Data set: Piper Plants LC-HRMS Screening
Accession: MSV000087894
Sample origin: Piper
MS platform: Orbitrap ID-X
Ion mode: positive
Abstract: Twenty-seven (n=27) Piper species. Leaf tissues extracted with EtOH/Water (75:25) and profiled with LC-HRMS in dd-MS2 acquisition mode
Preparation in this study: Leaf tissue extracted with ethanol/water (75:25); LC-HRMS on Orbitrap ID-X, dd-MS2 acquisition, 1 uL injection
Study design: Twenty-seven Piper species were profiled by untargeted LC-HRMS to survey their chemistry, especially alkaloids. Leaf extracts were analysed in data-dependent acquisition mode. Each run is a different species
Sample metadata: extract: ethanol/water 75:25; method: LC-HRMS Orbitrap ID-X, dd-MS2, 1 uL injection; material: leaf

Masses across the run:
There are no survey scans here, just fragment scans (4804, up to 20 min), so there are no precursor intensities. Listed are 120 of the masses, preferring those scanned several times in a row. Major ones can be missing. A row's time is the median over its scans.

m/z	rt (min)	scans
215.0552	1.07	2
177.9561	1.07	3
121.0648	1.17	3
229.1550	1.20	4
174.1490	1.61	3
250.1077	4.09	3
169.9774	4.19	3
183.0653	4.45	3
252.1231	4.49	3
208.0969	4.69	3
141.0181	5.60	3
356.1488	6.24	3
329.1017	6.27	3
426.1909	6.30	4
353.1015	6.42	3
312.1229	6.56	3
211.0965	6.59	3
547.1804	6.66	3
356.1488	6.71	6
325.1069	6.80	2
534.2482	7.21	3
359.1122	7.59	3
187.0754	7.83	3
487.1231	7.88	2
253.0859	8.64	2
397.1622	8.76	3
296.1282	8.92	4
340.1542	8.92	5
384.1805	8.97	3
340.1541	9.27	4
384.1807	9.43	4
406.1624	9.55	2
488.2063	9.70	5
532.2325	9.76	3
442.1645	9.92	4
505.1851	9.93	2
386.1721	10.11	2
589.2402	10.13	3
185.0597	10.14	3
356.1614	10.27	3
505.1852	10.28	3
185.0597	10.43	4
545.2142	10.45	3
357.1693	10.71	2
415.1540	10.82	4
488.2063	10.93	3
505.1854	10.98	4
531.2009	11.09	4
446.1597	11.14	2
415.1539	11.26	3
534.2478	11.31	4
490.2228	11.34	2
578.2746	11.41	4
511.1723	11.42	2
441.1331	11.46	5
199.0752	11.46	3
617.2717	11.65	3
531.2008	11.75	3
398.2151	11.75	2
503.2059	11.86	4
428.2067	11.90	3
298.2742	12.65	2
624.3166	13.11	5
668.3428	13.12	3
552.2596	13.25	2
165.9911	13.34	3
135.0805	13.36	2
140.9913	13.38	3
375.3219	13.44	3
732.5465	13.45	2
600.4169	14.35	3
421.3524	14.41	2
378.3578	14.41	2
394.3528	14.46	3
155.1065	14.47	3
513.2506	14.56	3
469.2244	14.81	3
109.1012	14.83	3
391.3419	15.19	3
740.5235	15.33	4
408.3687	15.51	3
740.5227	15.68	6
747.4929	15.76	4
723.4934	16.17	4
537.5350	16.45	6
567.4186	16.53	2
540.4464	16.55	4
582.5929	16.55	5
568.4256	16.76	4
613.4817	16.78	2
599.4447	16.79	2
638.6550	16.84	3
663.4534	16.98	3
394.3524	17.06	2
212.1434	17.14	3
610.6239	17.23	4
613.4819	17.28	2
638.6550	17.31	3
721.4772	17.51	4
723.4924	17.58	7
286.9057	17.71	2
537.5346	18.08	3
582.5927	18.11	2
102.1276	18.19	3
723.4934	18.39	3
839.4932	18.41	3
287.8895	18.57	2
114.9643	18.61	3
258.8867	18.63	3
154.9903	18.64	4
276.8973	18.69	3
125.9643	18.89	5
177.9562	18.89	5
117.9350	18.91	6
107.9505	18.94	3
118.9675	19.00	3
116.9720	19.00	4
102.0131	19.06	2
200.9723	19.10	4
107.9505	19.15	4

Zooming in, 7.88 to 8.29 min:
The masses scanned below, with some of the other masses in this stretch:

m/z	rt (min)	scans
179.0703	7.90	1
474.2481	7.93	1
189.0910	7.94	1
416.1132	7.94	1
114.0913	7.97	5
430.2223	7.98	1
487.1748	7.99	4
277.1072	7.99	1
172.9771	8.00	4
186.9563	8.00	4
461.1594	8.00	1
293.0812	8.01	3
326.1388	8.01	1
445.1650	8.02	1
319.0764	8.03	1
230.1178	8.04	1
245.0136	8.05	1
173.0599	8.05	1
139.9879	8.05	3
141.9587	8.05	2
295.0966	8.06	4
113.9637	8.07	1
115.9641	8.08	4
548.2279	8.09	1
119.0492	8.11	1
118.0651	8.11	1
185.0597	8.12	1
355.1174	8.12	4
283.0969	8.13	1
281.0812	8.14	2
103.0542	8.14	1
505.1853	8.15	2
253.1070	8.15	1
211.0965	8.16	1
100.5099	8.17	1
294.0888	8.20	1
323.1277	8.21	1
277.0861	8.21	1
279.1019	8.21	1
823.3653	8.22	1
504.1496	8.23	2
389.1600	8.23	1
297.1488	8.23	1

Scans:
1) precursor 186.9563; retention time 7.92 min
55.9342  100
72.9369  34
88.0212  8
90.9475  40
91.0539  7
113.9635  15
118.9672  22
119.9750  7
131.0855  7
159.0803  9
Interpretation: Reads as inorganic or metal-containing ion. Confidence 0.80.

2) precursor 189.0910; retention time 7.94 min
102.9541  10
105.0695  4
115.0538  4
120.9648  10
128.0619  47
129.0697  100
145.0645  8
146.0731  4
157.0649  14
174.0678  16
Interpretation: Ion formula C12H13O2+; adduct and structure open. Confidence 1.00.
Chance of each structure for C12H12O2 [M+H]+:
- 7-methoxy-5-prop-2-enyl-1-benzofuran, C=CCc1cc(OC)c2occc2c1, p=0.11
- not listed, p=0.89
Fragment ions:
- 105.0695 C8H9+ loss of C4H4O2
- 128.0619 C10H8+•
- 129.0697 C10H9+ loss of C2H4O2
- 145.0645 C10H9O+ loss of C2H4O
- 157.0649 C11H9O+ loss of CH4O
- 174.0678 C11H10O2+•

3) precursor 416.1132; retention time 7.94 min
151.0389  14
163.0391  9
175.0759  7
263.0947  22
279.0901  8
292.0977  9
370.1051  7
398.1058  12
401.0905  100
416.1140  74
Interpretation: No confident match or formula.

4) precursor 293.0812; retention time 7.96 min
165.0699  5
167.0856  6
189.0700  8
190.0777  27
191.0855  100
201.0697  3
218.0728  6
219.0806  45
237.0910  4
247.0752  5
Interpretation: Ion formula C18H13O4+; adduct and structure open. Confidence 0.99.
Fragment ions:
- 165.0699 C13H9+
- 189.0700 C15H9+
- 190.0777 C15H10+•
- 191.0855 C15H11+
- 219.0806 C16H11O+ loss of C2H2O3
- 247.0752 C17H11O2+ loss of CH2O2

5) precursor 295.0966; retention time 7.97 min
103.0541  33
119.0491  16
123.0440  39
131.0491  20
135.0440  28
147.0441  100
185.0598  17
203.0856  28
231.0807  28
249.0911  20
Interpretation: Ion formula C18H15O4+; adduct and structure open. Confidence 0.99.
Fragment ions:
- 103.0541 C8H7+
- 119.0491 C8H7O+
- 123.0440 C7H7O2+
- 131.0491 C9H7O+
- 135.0440 C8H7O2+
- 147.0441 C9H7O2+
- 185.0598 C12H9O2+
- 203.0856 C16H11+ loss of C2H4O4
- 231.0807 C17H11O+ loss of CH2O2 + H2O
- 249.0911 C17H13O2+ loss of CH2O2

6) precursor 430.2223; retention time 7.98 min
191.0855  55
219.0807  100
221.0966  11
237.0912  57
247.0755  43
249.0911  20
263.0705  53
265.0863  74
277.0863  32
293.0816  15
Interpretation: Tentative composition C24H32NO6+.

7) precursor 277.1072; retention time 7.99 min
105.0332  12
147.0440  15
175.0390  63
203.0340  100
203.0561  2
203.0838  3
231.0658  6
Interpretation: Likely formula C15H16O5 ([M+H]+, ion C15H17O5+). Confidence 0.95.
Chance of each structure for C15H16O5 [M+H]+:
- CCOC(OCC)C1=C(O)c2ccccc2C(=O)C1=O (in silico), p=0.18
- not listed, p=0.82
Fragment ions:
- 105.0332 C7H5O+
- 147.0440 C9H7O2+
- 175.0390 C10H7O3+
- 203.0340 C11H7O4+ loss of C4H10O

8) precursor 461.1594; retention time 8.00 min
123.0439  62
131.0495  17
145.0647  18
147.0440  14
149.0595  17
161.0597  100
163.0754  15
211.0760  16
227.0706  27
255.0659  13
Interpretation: Likely formula C27H24O7 ([M+H]+, ion C27H25O7+). Confidence 0.80.
Fragment ions:
- 123.0439 C7H7O2+
- 131.0495 C9H7O+
- 145.0647 C10H9O+
- 147.0440 C9H7O2+
- 149.0595 C9H9O2+
- 161.0597 C10H9O2+
- 163.0754 C10H11O2+
- 227.0706 C14H11O3+

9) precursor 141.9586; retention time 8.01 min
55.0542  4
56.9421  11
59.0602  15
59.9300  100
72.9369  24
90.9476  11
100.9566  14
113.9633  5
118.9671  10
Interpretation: Reads as inorganic or metal-containing ion. Confidence 0.80.

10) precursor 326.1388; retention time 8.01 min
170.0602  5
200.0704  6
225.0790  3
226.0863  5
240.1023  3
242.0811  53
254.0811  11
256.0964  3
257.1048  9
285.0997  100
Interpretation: Ion formula C19H20NO4+; adduct and structure open. Confidence 0.98.
Fragment ions:
- 170.0602 C11H8NO+
- 200.0704 C12H10NO2+
- 226.0863 C14H12NO2+
- 242.0811 C14H12NO3+ loss of C5H8O
- 254.0811 C15H12NO3+ loss of C4H8O
- 285.0997 C16H15NO4+•

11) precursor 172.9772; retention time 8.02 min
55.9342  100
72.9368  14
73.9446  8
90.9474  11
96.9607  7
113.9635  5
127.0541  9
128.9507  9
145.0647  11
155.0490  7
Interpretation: Reads as inorganic or metal-containing ion. Confidence 0.80.

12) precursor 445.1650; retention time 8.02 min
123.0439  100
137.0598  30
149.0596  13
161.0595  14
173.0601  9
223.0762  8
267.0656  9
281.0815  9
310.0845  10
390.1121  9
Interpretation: Likely formula C27H24O6 ([M+H]+, ion C27H25O6+). Confidence 0.78.
Fragment ions:
- 123.0439 C7H7O2+
- 137.0598 C8H9O2+
- 149.0596 C9H9O2+
- 161.0595 C10H9O2+
- 173.0601 C11H9O2+

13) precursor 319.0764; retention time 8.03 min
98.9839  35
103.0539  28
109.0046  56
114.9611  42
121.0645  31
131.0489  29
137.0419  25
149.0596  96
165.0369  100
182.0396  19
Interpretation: Candidate ion formulas, none certain: C13H20O5PS+, score 0.25; C18H16NaO2S+, score 0.14; C14H20ClO4S+, score 0.12. Fragments with one fitting formula: 103.0539 C8H7+.

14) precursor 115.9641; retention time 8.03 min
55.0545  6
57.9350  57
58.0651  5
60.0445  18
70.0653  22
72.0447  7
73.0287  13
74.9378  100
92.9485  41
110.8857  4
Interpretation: Reads as nickel adduct ion (NiC2H4NO+). Confidence 0.86.

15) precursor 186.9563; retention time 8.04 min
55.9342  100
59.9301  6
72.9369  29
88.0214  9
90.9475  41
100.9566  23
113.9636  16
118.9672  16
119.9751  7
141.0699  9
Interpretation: Reads as inorganic or metal-containing ion. Confidence 0.80.

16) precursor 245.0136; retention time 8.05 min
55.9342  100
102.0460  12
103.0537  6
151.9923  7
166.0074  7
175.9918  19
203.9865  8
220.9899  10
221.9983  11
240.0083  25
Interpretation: Reads as iron adduct ion (FeC11H11NO2+). Confidence 0.69.

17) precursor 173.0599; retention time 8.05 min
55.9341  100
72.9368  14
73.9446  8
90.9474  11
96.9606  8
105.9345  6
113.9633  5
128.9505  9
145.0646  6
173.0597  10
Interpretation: Tentative composition C11H9O2+. Another ion of the same compound would help confirm this. Some main peaks are unassigned, so the spectrum may be mixed.

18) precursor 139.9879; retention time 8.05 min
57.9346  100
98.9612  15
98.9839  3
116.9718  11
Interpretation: Reads as inorganic or metal-containing ion. Confidence 0.80.

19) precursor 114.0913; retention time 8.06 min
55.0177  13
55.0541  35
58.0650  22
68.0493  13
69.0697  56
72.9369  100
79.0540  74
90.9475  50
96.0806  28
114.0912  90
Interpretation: Likely formula C6H11NO ([M+H]+, ion C6H12NO+). Confidence 0.79.
Chance of each structure:
- Caprolactam, OC1=NCCCCC1 as [M+H]+, p=0.12
- Aminocaproic acid, NCCCCCC(=O)O as [M+H-H2O]+, p=0.04
- Leucine, CC(C)CC(N)C(=O)O as [M+H-H2O]+, p=0.04
- 3-iminohexan-2-one, CCCC(=N)C(C)=O as [M+H]+, p=0.03
- not listed, p=0.77
Fragment ions:
- 55.0177 C3H3O+ loss of C3H9N
- 55.0541 C4H7+ loss of C2H5NO
- 58.0650 C3H8N+ loss of C3H4O
- 68.0493 C4H6N+ loss of C2H6O
- 69.0697 C5H9+ loss of CH3NO
- 79.0540 C6H7+ loss of H2O + NH3
- 96.0806 C6H10N+ loss of H2O
- 114.0912 precursor

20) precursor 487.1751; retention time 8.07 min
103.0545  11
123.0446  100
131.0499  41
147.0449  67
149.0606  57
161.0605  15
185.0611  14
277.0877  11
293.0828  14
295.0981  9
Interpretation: Fragments with one fitting formula: 103.0545 C8H7+.

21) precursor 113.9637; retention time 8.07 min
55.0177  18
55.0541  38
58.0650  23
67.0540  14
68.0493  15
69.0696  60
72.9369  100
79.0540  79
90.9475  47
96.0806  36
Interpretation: Reads as iron adduct ion (FeC2H4NO+). A better scan would help confirm this. Confidence 0.95.

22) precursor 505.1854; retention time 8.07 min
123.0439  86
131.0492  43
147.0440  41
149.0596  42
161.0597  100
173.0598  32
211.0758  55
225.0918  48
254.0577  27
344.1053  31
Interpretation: Tentative composition C29H29O8+. Confidence 0.60.
Fragment ions:
- 123.0439 C7H7O2+
- 131.0492 C9H7O+
- 147.0440 C9H7O2+
- 149.0596 C9H9O2+
- 161.0597 C10H9O2+
- 173.0598 C11H9O2+
- 211.0758 C14H11O2+
- 254.0577 C15H10O4+•

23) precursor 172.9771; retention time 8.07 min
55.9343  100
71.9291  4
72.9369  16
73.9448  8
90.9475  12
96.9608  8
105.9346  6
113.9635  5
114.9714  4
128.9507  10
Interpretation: Reads as inorganic or metal-containing ion. Confidence 0.80.

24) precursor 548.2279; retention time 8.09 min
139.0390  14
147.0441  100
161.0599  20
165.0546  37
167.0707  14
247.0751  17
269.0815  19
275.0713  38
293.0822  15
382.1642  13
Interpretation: Fragments with one fitting formula: 139.0390 C7H7O3+.

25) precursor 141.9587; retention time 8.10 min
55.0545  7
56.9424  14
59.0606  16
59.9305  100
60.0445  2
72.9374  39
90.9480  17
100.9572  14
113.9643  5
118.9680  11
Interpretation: Reads as inorganic or metal-containing ion. Confidence 0.80.

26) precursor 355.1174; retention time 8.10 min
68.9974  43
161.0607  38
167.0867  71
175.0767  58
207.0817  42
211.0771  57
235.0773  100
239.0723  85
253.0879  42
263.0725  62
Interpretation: Ion formula C20H19O6+; adduct and structure open. A better scan would help confirm this.

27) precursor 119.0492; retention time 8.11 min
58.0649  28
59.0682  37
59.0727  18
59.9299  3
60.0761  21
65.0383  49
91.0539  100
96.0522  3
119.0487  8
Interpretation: Ion formula C8H7O+; adduct and structure open. Confidence 0.99.
Fragment ions:
- 65.0383 C5H5+ loss of C3H2O
- 91.0539 C7H7+ loss of CO
- 119.0487 precursor

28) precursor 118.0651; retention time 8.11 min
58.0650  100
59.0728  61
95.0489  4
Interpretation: Ion formula C8H8N+; adduct and structure open.

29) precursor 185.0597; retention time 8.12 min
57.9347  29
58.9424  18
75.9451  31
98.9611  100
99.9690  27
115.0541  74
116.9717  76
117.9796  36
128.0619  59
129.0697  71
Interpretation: Tentative composition C12H9O2+. Some main peaks are unassigned, so the spectrum may be mixed.

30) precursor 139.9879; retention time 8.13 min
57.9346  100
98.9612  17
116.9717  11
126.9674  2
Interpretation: Reads as inorganic or metal-containing ion. Confidence 0.80.

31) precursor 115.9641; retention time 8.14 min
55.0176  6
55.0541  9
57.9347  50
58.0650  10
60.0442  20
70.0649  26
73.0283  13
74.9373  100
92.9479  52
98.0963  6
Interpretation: Reads as nickel adduct ion (NiC2H4NO+). Confidence 0.86.

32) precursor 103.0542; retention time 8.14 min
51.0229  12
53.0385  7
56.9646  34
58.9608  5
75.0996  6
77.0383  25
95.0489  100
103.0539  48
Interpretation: Ion formula C8H7+; adduct and structure open. Some main peaks are unassigned, so the spectrum may be mixed.

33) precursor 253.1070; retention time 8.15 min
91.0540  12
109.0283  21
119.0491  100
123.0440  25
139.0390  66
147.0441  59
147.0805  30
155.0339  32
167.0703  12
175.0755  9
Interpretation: Ion formula C13H17O5+; adduct and structure open. Confidence 1.00.
Fragment ions:
- 91.0540 C7H7+
- 109.0283 C6H5O2+
- 119.0491 C8H7O+
- 123.0440 C7H7O2+
- 139.0390 C7H7O3+
- 147.0441 C9H7O2+
- 147.0805 C10H11O+
- 155.0339 C7H7O4+ loss of C6H10O
- 167.0703 C9H11O3+ loss of C4H6O2
- 175.0755 C11H11O2+ loss of C2H6O3

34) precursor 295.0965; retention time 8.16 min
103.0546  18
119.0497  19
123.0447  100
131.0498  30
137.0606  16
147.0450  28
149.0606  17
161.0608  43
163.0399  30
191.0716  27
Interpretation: Ion formula C18H15O4+; adduct and structure open. A better scan would help confirm this.

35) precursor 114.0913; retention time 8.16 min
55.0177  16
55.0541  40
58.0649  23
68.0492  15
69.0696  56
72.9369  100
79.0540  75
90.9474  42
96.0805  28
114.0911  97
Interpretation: Likely formula C6H11NO ([M+H]+, ion C6H12NO+). Confidence 0.79.
Chance of each structure:
- Caprolactam, OC1=NCCCCC1 as [M+H]+, p=0.12
- Aminocaproic acid, NCCCCCC(=O)O as [M+H-H2O]+, p=0.04
- Leucine, CC(C)CC(N)C(=O)O as [M+H-H2O]+, p=0.04
- 3-iminohexan-2-one, CCCC(=N)C(C)=O as [M+H]+, p=0.03
- not listed, p=0.77
Fragment ions:
- 55.0177 C3H3O+ loss of C3H9N
- 55.0541 C4H7+ loss of C2H5NO
- 58.0649 C3H8N+ loss of C3H4O
- 68.0492 C4H6N+ loss of C2H6O
- 69.0696 C5H9+ loss of CH3NO
- 79.0540 C6H7+ loss of H2O + NH3
- 96.0805 C6H10N+ loss of H2O
- 114.0911 precursor

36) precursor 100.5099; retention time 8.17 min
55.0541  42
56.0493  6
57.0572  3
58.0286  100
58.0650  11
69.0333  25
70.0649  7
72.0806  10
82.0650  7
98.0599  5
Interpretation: No confident match or formula.

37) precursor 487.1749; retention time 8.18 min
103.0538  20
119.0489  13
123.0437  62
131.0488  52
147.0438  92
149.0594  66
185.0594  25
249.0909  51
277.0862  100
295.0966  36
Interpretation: Fragments with one fitting formula: 123.0437 C7H7O2+, 103.0538 C8H7+.

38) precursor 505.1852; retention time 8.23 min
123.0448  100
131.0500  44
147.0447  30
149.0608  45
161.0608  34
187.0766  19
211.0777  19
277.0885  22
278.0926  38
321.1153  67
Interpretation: No confident match or formula.

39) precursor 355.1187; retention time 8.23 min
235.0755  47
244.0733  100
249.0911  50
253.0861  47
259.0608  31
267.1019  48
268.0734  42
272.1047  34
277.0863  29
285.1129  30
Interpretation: Likely formula C20H18O6 ([M+H]+, ion C20H19O6+). A better scan would help confirm this. Confidence 0.79.
Fragment ions:
- 235.0755 C16H11O2+
- 244.0733 C14H12O4+•
- 249.0911 C17H13O2+
- 253.0861 C16H13O3+
- 267.1019 C17H15O3+ loss of C3H4O3

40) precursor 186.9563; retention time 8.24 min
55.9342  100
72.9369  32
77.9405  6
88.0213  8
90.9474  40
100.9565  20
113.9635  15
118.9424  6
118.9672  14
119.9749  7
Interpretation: Reads as inorganic or metal-containing ion. Confidence 0.80.

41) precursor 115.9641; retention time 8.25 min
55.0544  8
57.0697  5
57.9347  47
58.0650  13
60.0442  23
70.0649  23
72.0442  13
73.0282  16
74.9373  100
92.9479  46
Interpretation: Reads as nickel adduct ion (NiC2H4NO+). Confidence 0.86.

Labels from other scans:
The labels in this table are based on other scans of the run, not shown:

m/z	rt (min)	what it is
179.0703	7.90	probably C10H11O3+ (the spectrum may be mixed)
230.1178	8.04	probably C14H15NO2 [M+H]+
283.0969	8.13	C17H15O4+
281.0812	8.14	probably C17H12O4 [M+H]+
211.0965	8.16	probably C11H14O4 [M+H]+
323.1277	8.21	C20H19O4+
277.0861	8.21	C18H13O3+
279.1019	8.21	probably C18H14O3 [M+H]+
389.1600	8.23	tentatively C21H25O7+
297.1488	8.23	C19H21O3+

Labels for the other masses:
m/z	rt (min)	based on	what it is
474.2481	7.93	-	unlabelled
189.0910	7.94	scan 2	C12H13O2+
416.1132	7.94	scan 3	unlabelled
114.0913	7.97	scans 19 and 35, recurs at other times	probably C6H11NO [M+H]+ (perhaps background, or a peak's tail)
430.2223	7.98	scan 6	tentatively C24H32NO6+
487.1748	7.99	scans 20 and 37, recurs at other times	unlabelled (perhaps background, or a peak's tail)
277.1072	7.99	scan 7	probably C15H16O5 [M+H]+
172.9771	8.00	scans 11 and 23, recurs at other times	probably an inorganic or metal-containing ion (perhaps background, or a peak's tail)
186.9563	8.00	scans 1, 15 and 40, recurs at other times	probably an inorganic or metal-containing ion (perhaps background, or a peak's tail)
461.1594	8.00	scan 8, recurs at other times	probably C27H24O7 [M+H]+ (perhaps background, or a peak's tail)
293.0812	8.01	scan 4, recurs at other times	C18H13O4+ (perhaps background, or a peak's tail)
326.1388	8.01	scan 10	C19H20NO4+
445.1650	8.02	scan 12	probably C27H24O6 [M+H]+
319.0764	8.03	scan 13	unlabelled
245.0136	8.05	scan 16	probably an iron adduct ion
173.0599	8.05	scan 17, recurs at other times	tentatively C11H9O2+ (the spectrum may be mixed) (perhaps background, or a peak's tail)
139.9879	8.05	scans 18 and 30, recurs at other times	probably an inorganic or metal-containing ion (perhaps background, or a peak's tail)
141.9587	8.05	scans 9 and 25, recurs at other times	probably an inorganic or metal-containing ion (perhaps background, or a peak's tail)
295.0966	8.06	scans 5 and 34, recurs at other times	C18H15O4+ (perhaps background, or a peak's tail)
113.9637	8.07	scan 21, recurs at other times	probably an iron adduct ion (perhaps background, or a peak's tail)
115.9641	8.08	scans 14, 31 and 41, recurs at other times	probably a nickel adduct ion (perhaps background, or a peak's tail)
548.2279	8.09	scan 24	unlabelled
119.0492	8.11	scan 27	C8H7O+
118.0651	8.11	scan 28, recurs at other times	probably C8H8N+ (perhaps background, or a peak's tail)
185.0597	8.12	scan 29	tentatively C12H9O2+ (the spectrum may be mixed)
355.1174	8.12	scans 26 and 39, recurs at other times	probably C20H18O6 [M+H]+ (perhaps background, or a peak's tail)
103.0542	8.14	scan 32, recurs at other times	probably C8H7+ (the spectrum may be mixed) (perhaps background, or a peak's tail)
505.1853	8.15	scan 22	tentatively C29H29O8+
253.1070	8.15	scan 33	C13H17O5+
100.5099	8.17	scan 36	unlabelled
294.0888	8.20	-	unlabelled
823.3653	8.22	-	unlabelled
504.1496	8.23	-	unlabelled